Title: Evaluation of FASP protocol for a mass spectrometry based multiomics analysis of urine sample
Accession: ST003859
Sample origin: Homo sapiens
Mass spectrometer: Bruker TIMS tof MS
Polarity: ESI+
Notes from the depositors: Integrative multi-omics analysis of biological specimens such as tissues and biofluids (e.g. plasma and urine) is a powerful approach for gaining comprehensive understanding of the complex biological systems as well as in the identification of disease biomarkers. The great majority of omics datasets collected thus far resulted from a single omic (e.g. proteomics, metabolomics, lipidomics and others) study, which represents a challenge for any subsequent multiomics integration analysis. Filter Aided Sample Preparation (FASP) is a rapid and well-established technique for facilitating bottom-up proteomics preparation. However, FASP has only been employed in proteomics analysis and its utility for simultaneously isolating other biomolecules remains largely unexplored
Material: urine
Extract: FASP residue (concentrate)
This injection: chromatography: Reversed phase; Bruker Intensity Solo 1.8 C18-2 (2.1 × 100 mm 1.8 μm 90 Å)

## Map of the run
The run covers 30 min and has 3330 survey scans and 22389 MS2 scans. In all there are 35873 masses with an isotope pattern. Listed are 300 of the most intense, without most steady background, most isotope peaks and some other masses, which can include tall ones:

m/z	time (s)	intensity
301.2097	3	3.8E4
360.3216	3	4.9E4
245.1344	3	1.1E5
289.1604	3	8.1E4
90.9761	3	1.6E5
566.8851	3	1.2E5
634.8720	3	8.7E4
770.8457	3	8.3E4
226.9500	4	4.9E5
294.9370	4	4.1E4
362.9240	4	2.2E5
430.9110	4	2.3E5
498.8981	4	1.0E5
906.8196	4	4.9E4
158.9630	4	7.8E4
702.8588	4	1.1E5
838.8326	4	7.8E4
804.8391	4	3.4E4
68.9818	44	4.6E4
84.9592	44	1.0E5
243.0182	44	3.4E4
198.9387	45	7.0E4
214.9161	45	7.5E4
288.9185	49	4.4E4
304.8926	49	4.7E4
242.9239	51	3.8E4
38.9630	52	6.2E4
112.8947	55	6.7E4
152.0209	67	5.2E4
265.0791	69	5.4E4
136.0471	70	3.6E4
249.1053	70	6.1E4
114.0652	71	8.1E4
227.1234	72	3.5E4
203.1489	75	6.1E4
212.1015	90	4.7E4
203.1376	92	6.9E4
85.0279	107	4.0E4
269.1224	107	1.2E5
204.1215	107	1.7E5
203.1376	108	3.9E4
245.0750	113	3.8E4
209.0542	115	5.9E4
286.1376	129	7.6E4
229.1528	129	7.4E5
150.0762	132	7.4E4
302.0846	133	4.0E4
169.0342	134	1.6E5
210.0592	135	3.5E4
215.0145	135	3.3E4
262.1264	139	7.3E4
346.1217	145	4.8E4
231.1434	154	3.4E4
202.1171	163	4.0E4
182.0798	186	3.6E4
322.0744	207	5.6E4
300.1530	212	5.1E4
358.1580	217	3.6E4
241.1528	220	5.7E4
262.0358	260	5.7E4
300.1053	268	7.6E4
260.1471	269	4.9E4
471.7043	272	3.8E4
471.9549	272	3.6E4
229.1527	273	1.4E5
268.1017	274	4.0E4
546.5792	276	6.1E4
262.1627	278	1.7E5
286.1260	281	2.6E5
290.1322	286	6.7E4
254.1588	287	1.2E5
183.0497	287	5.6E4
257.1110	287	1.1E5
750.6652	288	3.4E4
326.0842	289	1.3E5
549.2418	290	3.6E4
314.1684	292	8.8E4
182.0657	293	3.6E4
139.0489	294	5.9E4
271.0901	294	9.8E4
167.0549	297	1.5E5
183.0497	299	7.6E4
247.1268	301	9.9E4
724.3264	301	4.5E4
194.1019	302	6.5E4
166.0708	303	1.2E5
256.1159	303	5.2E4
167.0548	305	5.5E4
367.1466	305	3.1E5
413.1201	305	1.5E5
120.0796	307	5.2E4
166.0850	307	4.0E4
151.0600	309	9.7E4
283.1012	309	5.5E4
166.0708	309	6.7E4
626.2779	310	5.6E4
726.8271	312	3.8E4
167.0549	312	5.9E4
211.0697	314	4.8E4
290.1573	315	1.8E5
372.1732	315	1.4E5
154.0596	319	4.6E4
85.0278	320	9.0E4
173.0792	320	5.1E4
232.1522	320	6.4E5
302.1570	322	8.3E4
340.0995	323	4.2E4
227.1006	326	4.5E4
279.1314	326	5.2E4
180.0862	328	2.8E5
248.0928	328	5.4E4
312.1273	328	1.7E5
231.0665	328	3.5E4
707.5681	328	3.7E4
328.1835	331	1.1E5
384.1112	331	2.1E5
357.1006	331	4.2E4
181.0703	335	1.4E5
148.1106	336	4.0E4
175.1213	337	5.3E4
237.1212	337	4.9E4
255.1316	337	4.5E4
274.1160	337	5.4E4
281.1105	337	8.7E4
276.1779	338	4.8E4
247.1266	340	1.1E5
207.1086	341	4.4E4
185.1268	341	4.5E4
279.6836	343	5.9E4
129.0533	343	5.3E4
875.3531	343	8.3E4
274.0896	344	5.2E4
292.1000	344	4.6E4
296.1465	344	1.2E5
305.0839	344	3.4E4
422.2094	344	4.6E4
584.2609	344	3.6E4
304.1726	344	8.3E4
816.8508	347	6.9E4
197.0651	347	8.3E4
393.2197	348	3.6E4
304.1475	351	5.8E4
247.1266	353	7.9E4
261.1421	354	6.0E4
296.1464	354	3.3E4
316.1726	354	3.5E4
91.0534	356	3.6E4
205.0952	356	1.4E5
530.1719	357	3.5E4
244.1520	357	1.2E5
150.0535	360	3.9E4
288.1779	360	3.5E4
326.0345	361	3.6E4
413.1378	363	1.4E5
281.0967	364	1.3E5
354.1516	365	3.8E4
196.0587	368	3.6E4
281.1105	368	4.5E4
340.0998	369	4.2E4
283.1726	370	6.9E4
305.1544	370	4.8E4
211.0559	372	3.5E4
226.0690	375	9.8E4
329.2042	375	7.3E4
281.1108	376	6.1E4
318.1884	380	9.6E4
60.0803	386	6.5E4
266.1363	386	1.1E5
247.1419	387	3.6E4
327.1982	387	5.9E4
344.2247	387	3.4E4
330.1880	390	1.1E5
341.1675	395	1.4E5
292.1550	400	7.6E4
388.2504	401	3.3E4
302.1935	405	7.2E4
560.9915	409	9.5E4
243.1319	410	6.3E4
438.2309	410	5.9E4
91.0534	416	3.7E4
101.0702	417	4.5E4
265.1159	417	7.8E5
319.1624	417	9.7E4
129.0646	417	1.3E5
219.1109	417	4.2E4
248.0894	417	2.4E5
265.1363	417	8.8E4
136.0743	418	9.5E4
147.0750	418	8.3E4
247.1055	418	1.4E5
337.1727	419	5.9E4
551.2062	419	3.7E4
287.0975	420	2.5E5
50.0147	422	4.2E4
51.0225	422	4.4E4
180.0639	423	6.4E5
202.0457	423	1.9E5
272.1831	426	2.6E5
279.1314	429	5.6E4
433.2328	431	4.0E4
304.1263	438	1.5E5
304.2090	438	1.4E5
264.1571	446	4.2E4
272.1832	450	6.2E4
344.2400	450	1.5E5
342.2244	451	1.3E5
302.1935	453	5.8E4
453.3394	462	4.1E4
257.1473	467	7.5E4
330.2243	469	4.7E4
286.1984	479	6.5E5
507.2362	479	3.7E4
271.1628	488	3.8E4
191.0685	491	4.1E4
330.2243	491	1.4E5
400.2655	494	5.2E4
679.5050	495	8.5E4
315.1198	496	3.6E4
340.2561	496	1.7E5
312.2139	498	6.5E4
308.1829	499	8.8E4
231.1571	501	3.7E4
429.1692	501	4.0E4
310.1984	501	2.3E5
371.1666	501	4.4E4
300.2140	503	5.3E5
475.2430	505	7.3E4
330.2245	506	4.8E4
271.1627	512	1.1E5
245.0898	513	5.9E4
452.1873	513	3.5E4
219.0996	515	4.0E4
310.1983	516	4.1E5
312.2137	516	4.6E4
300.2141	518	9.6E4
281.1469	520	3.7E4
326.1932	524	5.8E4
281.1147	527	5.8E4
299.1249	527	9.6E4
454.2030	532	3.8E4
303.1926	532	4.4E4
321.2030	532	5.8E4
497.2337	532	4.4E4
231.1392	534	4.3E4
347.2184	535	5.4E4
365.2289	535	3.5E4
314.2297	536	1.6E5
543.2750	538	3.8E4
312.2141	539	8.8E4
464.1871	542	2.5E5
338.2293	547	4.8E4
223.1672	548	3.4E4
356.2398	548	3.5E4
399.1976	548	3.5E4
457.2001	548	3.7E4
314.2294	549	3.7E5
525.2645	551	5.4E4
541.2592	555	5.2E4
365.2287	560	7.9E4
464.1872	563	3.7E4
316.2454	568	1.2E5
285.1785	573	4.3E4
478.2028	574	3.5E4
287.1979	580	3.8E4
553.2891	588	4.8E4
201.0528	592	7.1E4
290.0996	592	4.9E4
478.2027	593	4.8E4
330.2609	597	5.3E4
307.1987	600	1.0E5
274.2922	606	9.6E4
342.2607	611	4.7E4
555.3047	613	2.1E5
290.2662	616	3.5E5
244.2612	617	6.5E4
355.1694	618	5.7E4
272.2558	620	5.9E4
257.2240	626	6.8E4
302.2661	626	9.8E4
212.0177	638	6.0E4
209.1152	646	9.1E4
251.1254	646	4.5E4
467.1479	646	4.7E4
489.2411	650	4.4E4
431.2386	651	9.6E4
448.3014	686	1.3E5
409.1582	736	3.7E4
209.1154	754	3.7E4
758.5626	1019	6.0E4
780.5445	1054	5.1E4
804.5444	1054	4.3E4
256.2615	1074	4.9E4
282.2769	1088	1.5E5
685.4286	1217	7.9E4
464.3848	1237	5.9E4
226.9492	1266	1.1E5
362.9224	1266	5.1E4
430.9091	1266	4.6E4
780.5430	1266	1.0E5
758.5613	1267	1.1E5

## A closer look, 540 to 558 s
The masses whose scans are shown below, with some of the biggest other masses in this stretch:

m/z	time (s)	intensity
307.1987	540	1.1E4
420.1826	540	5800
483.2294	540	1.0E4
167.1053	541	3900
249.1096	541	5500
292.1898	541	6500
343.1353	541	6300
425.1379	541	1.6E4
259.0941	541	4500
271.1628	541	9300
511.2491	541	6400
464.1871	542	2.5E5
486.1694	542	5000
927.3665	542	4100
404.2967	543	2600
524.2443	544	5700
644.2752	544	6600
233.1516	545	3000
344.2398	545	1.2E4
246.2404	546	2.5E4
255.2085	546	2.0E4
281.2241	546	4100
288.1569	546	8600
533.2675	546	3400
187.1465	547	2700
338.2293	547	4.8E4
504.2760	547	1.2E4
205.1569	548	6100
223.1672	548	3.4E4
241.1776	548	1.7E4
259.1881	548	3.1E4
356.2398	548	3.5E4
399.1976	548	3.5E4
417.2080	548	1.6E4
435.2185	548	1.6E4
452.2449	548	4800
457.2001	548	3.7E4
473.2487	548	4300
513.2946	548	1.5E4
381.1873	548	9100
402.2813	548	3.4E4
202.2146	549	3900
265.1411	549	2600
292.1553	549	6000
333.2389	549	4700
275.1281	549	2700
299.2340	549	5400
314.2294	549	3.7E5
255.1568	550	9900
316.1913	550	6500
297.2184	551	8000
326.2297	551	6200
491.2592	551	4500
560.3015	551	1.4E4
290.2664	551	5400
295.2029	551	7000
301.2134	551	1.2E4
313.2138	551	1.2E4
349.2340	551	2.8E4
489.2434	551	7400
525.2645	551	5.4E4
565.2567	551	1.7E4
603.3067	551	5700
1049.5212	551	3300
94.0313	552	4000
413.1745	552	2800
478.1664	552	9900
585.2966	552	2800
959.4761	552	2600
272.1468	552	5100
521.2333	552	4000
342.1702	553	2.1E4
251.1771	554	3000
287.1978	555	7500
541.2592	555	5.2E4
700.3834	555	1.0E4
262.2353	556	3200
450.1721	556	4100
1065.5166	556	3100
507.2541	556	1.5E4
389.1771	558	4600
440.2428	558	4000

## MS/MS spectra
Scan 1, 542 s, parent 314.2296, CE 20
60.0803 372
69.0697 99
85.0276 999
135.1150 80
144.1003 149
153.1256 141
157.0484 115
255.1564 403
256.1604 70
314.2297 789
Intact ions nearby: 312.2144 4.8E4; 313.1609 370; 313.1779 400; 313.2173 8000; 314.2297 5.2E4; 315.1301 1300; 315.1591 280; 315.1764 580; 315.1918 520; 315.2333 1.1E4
Assigned product ions: 255.1564 C14H23O4+, 157.0484 C7H9O4+, 153.1256 C10H17O+, 144.1003 C7H14NO2+, 85.0276 C4H5O2+, 60.0803 C3H10N+. Level 3: CAR 10:1 | C17H31NO4 | [M+H]+.

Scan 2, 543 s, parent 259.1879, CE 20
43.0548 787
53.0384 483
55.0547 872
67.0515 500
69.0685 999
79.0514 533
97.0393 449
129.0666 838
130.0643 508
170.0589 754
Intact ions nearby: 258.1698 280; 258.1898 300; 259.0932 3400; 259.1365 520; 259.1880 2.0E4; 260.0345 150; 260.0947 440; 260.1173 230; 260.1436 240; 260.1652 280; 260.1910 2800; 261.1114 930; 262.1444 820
Small ions: 53.0384 C4H5+.

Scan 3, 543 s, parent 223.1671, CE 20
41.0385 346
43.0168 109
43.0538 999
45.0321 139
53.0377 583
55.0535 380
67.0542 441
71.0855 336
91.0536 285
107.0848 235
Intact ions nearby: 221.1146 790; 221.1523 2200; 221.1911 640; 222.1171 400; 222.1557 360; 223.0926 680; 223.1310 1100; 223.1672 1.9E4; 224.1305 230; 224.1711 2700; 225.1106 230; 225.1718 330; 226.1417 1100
Ion formula C14H23O2+; adduct and structure open. Estimated probability 0.97.

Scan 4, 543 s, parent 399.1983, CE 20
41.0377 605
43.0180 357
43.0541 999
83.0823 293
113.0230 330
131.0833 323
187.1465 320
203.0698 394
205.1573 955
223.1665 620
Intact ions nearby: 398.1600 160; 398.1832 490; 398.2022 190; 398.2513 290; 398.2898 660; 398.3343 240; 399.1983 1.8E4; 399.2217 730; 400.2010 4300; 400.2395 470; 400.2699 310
Small ions: 113.0230 C5H5O3+, 43.0541 C3H7+, 43.0180 C2H3O+.

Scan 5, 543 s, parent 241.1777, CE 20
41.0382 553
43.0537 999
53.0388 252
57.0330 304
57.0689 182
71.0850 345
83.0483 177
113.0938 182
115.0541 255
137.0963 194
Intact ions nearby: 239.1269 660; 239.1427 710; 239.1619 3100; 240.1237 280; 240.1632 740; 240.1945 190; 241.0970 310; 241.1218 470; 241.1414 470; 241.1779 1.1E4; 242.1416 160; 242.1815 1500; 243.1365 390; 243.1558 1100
Assigned ions: 71.0850 C5H11+, 57.0330 C3H5O+, 43.0537 C3H7+, 41.0382 C3H5+. Best ion formula, uncertain: C14H25O3+. Estimated probability 0.84.

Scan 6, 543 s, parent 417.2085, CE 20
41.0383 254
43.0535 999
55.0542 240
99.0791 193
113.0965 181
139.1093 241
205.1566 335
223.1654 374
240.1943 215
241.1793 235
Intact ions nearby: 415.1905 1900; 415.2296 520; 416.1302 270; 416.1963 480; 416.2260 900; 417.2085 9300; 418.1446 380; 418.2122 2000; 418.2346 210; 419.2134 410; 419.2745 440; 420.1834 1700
Mass differences fit C6H8O6 to 241.1793. Peaks explained: 205.1566 C14H21O+, 43.0535 C3H7+. Best ion formula, uncertain: C20H33O9+.

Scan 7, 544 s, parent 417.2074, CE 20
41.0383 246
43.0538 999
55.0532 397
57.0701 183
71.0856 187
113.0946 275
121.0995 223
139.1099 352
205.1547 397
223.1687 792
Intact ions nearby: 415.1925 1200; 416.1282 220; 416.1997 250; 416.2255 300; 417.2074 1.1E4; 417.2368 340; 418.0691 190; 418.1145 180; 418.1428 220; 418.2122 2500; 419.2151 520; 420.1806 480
Best ion formula, uncertain: C20H33O9+. This scan alone may not settle the call. Estimated probability 0.88.

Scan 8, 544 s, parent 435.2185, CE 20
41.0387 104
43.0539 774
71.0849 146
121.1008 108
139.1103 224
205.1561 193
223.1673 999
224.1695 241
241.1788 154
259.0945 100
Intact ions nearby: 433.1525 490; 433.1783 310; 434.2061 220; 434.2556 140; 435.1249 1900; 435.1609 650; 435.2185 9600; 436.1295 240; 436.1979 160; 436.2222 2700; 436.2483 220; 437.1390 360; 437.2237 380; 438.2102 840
Best ion formula, uncertain: C20H35O10+. Estimated probability 0.65.

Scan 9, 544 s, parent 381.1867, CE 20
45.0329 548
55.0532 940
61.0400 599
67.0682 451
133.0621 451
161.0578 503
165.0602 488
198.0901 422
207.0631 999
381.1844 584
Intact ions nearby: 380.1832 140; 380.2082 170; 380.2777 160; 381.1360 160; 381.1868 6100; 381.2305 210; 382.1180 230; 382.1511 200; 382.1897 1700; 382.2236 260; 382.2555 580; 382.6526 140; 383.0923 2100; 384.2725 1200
Small ions: 45.0329 C2H5O+.

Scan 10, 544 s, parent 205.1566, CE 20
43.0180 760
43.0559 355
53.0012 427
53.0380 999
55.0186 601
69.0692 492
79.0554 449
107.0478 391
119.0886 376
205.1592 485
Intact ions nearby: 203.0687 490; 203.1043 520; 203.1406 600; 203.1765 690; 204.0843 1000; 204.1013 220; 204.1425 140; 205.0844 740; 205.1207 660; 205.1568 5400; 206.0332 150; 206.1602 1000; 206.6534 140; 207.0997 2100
Appears at about the same time as scan 6, which has this ion among its fragments, so it may be a piece broken off in the ion source. Going by this scan only: Best ion formula, uncertain: C14H21O+. Estimated probability 0.80.
Candidates for C14H20O [M+H]+, with the chance of each:
2,6,10-trimethylundeca-2,4,7,9-tetraenal, CC(C)=CC=CC(C)C=CC=C(C)C=O, p=0.17
tetradeca-9,13-dien-11-ynal, C=CC#CC=CCCCCCCCC=O, p=0.12
2,6,10-trimethylundeca-3,5,7,9-tetraenal, CC(C)=CC=CC(C)=CC=CC(C)C=O, p=0.05
2-(2-bicyclo[2.2.1]hepta-2,5-dienyl)-4,6-dimethyloxane, CC1CC(C)OC(C2=CC3C=CC2C3)C1, p=0.04
something else, p=0.62

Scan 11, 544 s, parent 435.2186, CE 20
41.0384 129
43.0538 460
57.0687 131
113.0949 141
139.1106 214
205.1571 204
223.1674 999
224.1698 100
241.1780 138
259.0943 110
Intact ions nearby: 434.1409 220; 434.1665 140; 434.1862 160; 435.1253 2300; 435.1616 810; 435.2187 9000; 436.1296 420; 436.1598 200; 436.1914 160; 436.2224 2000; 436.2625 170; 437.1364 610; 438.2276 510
Best ion formula, uncertain: C20H35O10+. Estimated probability 0.65.

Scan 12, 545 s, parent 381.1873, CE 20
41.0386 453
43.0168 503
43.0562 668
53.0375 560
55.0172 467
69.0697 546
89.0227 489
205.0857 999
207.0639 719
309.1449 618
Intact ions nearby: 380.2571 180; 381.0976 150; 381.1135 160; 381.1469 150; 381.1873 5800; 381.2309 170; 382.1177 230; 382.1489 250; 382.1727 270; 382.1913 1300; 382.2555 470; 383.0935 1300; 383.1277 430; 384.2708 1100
Small ions: 89.0227 C3H5O3+, 69.0697 C5H9+, 55.0172 C3H3O+, 41.0386 C3H5+.

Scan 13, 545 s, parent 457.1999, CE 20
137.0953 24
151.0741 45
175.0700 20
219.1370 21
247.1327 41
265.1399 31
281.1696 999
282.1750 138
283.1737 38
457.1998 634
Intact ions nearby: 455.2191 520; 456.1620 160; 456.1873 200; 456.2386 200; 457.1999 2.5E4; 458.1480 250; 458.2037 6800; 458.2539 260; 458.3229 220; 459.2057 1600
Appears at about the same time as scan 8, and together they fit one molecule, C20H34O10, as [M+H]+ there and [M+Na]+ here. Without that clue: Reads as metal adduct ion. Estimated probability 0.64.

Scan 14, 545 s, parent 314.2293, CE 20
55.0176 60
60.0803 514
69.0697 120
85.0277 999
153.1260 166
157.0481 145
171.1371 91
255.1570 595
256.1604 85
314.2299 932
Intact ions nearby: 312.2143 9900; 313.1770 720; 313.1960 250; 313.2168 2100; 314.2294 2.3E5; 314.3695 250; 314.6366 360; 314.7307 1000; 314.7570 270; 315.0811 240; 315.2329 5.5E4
[M+H]+ of CAR 10:1, C17H31NO4 (rule-based lipid annotation).

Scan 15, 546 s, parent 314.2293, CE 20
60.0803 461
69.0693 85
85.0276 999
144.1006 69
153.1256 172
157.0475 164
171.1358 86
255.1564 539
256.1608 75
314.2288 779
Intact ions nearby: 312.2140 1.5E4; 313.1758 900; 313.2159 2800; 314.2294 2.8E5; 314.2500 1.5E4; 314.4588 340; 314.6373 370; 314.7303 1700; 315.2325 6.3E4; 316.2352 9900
CAR 10:1, C17H31NO4, [M+H]+; acylcarnitine by its class-specific fragments.

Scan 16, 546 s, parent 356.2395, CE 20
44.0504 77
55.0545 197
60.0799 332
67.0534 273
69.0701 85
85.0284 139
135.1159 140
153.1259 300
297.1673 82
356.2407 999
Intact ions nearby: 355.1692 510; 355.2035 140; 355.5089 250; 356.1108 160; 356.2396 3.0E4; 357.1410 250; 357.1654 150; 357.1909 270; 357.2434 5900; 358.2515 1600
Fragment formulas: 153.1259 C10H17O+, 135.1159 C10H15+, 85.0284 C4H5O2+, 67.0534 C5H7+, 60.0799 C3H10N+, 55.0545 C4H7+. Lipid: CAR 12:2;O (C19H33NO5, [M+H]+).

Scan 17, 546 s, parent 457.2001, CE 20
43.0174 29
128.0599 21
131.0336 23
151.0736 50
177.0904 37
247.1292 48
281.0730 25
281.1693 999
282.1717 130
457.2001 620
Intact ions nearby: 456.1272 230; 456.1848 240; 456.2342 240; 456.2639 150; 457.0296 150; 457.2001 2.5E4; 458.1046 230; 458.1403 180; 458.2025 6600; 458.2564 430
Elutes with scan 8, and the two masses fit one molecule, C20H34O10, as [M+H]+ there and [M+Na]+ here. Going by this scan only: Reads as metal adduct ion. Estimated probability 0.64.

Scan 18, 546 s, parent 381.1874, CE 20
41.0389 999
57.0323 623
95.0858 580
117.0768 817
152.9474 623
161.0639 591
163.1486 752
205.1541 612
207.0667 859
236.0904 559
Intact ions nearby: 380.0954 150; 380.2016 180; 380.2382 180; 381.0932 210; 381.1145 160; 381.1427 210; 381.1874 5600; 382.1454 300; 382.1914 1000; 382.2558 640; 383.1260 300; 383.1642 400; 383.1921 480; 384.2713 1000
Assigned product ions: 95.0858 C7H11+, 57.0323 C3H5O+, 41.0389 C3H5+. Best ion formula, uncertain: C20H29O7+.

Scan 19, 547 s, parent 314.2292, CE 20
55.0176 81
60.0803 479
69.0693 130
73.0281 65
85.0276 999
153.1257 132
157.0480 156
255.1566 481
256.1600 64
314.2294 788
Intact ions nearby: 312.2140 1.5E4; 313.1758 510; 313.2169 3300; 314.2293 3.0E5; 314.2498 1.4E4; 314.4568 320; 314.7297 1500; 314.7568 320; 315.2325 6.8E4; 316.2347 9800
Level 3: CAR 10:1 | C17H31NO4 | [M+H]+. Double-bond position and branching are not determined.

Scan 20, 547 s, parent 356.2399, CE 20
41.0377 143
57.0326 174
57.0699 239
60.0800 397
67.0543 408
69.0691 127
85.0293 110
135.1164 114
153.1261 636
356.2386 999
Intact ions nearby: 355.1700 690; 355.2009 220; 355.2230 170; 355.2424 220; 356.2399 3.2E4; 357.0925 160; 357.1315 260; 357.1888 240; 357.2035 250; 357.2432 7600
Likely formula C19H33NO5 ([M+H]+, ion C19H34NO5+). Estimated probability 0.82.

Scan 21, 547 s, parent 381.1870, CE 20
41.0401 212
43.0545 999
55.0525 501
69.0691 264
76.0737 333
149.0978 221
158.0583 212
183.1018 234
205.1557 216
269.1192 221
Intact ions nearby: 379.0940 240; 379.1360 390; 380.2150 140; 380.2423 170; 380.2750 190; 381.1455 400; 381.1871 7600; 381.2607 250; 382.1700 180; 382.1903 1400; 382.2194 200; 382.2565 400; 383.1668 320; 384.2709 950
Best ion formula, uncertain: C20H29O7+. Much of the strong signal is not assigned to this ion.

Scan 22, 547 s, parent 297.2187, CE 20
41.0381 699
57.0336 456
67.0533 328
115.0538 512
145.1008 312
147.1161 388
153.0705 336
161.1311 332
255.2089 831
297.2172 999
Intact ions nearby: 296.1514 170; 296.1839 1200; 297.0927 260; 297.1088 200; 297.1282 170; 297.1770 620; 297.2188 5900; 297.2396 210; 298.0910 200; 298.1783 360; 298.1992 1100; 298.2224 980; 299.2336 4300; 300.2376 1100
Mass differences fit C2H2O to 255.2089. Candidate ion formulas, none certain: C21H29O+ 0.80. If C21H29O+: fragments: 255.2089 C19H27+, 41.0381 C3H5+.

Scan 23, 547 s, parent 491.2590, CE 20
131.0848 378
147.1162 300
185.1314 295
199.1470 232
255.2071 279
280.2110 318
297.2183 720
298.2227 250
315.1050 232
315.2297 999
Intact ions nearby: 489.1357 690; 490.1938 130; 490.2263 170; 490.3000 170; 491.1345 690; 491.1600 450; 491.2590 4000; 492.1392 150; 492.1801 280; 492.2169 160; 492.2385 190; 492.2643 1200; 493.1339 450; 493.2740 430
Mass differences fit C6H8O6 to 315.2297. Assigned ions: 315.2297 C21H31O2+, 297.2183 C21H29O+, 131.0848 C10H11+. Best ion formula, uncertain: C27H39O8+. Estimated probability 0.71.

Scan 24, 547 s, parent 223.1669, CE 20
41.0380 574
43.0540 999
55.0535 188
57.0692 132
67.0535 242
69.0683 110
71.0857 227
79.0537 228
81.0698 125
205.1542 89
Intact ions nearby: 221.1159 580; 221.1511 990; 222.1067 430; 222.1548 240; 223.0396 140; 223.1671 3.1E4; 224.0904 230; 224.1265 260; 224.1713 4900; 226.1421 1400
Ion formula C14H23O2+; adduct and structure open. Estimated probability 0.97.

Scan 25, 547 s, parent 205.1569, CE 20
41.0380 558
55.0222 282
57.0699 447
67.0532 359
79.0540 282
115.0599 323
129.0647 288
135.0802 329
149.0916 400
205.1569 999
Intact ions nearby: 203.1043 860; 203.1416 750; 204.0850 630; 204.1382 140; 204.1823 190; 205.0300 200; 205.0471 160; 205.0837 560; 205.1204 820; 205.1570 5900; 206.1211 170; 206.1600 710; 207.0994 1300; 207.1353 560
Elutes with scan 6, which has this ion among its fragments, so it may be a piece formed before the scan. From this scan alone: Assigned ions: 57.0699 C4H9+, 41.0380 C3H5+. Best ion formula, uncertain: C14H21O+. Estimated probability 0.85.

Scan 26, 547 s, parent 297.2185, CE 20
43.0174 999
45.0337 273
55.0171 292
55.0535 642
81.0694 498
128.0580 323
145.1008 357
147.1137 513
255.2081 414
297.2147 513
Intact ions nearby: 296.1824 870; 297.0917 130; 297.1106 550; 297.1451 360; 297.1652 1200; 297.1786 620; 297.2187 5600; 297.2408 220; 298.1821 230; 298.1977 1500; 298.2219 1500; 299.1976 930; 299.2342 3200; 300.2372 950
Comes out with scan 23, whose fragments include this mass, so it may be a piece broken off in the ion source. Going by this scan only: Mass differences fit C2H2O to 255.2081. Small ions: 81.0694 C6H9+, 55.0535 C4H7+, 55.0171 C3H3O+, 45.0337 C2H5O+, 43.0174 C2H3O+.

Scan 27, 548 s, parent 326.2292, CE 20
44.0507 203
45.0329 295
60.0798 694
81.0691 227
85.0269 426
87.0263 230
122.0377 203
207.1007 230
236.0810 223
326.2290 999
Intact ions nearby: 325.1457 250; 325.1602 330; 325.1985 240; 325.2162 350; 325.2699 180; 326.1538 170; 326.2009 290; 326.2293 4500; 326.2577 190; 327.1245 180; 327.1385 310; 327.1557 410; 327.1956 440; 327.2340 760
Best ion formula, uncertain: C18H32NO4+.

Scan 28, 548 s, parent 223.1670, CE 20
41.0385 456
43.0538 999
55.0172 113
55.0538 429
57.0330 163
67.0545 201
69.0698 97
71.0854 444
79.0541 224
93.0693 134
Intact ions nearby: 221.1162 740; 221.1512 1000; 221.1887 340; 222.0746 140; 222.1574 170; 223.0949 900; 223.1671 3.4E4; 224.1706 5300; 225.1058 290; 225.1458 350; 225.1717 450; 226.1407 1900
Assigned product ions: 71.0854 C5H11+, 55.0538 C4H7+, 43.0538 C3H7+, 41.0385 C3H5+. Likely formula C14H22O2 ([M+H]+, ion C14H23O2+). Estimated probability 0.86.

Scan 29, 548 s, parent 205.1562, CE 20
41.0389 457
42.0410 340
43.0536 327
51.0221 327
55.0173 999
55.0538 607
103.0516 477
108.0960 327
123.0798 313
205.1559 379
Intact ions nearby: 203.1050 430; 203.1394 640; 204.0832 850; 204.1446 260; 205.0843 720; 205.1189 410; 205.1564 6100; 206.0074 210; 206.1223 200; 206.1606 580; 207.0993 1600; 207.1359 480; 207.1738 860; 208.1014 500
Appears at about the same time as scan 28, and together they fit one molecule, C14H22O2, as [M+H]+ there and [M+H-H2O]+ here. The ion is then C14H21O+.

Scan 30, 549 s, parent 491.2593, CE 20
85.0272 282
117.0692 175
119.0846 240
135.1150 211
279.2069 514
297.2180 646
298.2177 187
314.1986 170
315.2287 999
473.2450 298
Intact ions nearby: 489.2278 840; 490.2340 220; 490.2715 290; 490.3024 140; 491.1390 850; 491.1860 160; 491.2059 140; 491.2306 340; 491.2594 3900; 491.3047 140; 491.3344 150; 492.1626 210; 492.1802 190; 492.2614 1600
Mass differences fit C6H8O6 to 315.2287. Ion formula C27H39O8+; adduct and structure open.

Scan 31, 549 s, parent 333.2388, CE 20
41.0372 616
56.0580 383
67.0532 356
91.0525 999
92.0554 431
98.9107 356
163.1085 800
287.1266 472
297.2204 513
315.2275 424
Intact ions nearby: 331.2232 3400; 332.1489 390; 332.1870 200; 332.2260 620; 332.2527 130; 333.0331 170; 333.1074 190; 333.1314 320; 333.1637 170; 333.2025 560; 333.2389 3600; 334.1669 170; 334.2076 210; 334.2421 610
Best ion formula, uncertain: C21H33O3+. This scan alone may not settle the call. Much of the strong signal is not assigned to this ion.

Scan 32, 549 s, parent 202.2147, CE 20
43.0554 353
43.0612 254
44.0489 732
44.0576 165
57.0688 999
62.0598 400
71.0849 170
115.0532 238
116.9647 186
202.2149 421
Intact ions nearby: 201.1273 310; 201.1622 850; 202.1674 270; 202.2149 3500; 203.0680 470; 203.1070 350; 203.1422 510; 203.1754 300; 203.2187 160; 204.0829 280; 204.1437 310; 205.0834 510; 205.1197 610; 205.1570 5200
Fragment formulas: 71.0849 C5H11+, 62.0598 C2H8NO+, 57.0688 C4H9+, 44.0489 C2H6N+. Ion formula C12H28NO+; adduct and structure open. Estimated probability 0.94.

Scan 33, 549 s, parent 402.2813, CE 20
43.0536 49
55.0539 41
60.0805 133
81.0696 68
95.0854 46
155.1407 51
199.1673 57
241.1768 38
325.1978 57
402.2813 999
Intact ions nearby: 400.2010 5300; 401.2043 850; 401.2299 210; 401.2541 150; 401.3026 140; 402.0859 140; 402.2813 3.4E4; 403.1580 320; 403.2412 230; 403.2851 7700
Best ion formula, uncertain: C21H40NO6+. Estimated probability 0.81.

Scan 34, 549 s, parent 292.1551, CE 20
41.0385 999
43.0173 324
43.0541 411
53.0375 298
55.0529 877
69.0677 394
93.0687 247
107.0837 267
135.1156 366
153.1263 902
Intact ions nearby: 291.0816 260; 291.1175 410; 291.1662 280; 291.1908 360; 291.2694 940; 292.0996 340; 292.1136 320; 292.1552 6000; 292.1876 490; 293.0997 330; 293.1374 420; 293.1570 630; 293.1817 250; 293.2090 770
Small ions: 153.1263 C10H17O+, 135.1156 C10H15+, 43.0541 C3H7+, 43.0173 C2H3O+, 41.0385 C3H5+.

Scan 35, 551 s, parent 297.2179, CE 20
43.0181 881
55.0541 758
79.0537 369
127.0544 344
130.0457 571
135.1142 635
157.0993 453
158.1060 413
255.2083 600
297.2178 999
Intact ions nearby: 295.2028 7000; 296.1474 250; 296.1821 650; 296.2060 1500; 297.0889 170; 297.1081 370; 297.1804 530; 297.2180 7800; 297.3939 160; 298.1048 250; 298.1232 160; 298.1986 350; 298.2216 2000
Elutes with scan 23, which has this ion among its fragments, so it may be a piece broken off in the ion source. From this scan alone: Mass differences fit C2H2O to 255.2083. Small ions: 79.0537 C6H7+, 55.0541 C4H7+.

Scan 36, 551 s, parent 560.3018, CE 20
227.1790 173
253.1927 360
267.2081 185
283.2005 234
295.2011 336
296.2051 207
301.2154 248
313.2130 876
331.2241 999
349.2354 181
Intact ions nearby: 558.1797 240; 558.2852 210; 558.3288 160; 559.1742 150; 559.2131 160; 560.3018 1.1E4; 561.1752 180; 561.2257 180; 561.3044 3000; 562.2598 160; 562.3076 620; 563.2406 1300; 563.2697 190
Ion formula C27H46NO11+; adduct and structure open. Estimated probability 0.92. Likely class: Steroids and steroid derivatives.

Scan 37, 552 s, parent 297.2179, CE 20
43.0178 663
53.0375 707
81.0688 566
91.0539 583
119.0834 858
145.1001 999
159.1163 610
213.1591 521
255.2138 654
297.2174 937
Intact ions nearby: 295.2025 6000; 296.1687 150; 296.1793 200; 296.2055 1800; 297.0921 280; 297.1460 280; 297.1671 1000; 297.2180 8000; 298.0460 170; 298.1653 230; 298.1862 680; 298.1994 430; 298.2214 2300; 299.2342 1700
Comes out with scan 23, which has this ion among its fragments, so it may be a piece formed before the scan. Going by this scan only: Best ion formula, uncertain: C21H29O+. This scan alone may not settle the call.

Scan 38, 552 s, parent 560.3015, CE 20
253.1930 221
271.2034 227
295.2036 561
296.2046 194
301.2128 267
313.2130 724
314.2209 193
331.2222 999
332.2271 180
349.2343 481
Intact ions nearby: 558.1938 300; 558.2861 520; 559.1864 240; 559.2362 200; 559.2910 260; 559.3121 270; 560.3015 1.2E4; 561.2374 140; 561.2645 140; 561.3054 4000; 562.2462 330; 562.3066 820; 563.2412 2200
Best ion formula, uncertain: C27H46NO11+.

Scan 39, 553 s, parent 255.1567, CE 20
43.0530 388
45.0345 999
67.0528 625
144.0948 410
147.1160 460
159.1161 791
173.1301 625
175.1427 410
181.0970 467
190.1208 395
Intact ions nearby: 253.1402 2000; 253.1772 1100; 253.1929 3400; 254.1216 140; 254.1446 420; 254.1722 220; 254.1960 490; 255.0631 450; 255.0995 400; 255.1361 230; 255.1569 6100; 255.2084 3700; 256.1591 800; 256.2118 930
Comes out with scan 1, which has this ion among its fragments, so it may be a piece formed before the scan. Going by this scan only: Ion formula C14H23O4+; adduct and structure open. May be an in-source fragment. Much of the strong signal is not assigned to this ion.

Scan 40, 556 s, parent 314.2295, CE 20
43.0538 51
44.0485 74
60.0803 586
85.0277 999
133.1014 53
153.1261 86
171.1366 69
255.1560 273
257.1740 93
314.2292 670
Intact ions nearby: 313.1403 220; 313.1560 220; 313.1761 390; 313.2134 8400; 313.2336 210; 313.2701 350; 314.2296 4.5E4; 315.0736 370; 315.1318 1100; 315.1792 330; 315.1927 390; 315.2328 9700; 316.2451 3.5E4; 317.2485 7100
Fragments: 171.1366 C10H19O2+, 153.1261 C10H17O+, 85.0277 C4H5O2+, 60.0803 C3H10N+, 44.0485 C2H6N+, 43.0538 C3H7+. Level 3: CAR 10:1 | C17H31NO4 | [M+H]+.

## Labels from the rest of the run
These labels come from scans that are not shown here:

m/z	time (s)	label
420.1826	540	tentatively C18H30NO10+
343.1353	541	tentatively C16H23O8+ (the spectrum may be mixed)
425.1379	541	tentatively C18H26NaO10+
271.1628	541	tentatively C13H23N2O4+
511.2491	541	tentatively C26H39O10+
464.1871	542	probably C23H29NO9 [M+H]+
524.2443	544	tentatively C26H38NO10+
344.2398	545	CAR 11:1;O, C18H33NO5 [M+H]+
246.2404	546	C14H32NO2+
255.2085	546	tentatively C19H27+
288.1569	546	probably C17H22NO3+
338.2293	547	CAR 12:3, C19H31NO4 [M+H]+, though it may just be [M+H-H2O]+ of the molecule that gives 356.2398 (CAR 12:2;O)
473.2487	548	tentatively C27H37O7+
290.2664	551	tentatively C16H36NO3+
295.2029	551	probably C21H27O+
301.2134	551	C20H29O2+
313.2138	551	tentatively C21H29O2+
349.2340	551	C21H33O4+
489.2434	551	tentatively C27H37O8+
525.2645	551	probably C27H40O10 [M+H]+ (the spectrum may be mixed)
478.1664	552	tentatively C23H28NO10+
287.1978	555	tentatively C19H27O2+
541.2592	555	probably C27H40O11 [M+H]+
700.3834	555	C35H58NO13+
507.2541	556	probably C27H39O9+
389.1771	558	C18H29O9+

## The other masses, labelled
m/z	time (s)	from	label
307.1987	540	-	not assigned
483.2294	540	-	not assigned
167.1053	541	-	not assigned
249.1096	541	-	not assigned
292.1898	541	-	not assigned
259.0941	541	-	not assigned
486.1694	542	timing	probably [M+Na]+ of the molecule that gives 464.1871 (C23H29NO9)
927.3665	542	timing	probably [2M+H]+ of the molecule that gives 464.1871 (C23H29NO9)
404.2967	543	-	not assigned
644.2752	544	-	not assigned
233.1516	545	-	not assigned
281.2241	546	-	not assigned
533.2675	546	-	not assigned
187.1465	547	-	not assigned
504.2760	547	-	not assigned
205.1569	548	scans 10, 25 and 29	tentatively C14H21O+
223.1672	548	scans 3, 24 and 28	probably C14H22O2 [M+H]+
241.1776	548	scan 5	tentatively C14H25O3+
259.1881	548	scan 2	not assigned
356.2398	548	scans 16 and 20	CAR 12:2;O, C19H33NO5 [M+H]+
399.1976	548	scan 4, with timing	probably [M+H-2H2O]+ of the molecule that gives 435.2185 (tentatively C20H34O10)
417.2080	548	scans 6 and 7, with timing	probably [M+H-H2O]+ of the molecule that gives 435.2185 (tentatively C20H34O10)
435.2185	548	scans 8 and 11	tentatively C20H35O10+, which with 457.2001, 452.2449, 417.2080 and 399.1976 fits [M+H]+ of C20H34O10
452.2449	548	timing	probably [M+NH4]+ of the molecule that gives 435.2185 (tentatively C20H34O10)
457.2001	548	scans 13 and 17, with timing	probably [M+Na]+ of the molecule that gives 435.2185 (tentatively C20H34O10)
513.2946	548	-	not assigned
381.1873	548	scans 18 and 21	tentatively C20H29O7+
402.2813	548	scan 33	tentatively C21H40NO6+
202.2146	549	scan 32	C12H28NO+
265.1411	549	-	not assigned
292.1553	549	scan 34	not assigned
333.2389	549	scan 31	tentatively C21H33O3+ (the spectrum may be mixed)
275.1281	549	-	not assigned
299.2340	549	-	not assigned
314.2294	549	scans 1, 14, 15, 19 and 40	CAR 10:1, C17H31NO4 [M+H]+
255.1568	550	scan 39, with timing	C14H23O4+, probably an in-source fragment of the molecule that gives 314.2294 (CAR 10:1)
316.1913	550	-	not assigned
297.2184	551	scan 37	tentatively C21H29O+
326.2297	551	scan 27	tentatively C18H32NO4+
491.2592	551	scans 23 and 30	tentatively C27H39O8+
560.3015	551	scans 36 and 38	C27H46NO11+, which with 565.2567 fits [M+NH4]+ of C27H42O11
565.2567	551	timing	probably [M+Na]+ of the molecule that gives 560.3015 (C27H42O11)
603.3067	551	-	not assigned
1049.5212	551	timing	probably [2M+H]+ of the molecule that gives 525.2645 (C27H40O10)
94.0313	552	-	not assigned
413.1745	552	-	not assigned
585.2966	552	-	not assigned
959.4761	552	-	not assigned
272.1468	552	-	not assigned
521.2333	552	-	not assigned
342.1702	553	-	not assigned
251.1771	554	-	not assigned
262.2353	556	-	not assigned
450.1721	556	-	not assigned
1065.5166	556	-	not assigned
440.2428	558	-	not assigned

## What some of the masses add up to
- At 542 s, 3 masses probably come from one molecule, C23H29NO9: 464.1871 [M+H]+, 486.1694 [M+Na]+ and 927.3665 [2M+H]+.
- At 548 s, 5 masses probably come from one molecule, C20H34O10: 435.2185 [M+H]+, 457.2001 [M+Na]+, 452.2449 [M+NH4]+, 417.2080 [M+H-H2O]+ and 399.1976 [M+H-2H2O]+.
- At 549 s, 2 masses probably come from one molecule, CAR 10:1 (C17H31NO4): 314.2294 [M+H]+ and 255.1568 fragment.
- At 551 s, 2 masses probably come from one molecule, C27H42O11: 560.3015 [M+NH4]+ and 565.2567 [M+Na]+.
- At 551 s, 2 masses probably come from one molecule, C27H40O10: 525.2645 [M+H]+ and 1049.5212 [2M+H]+.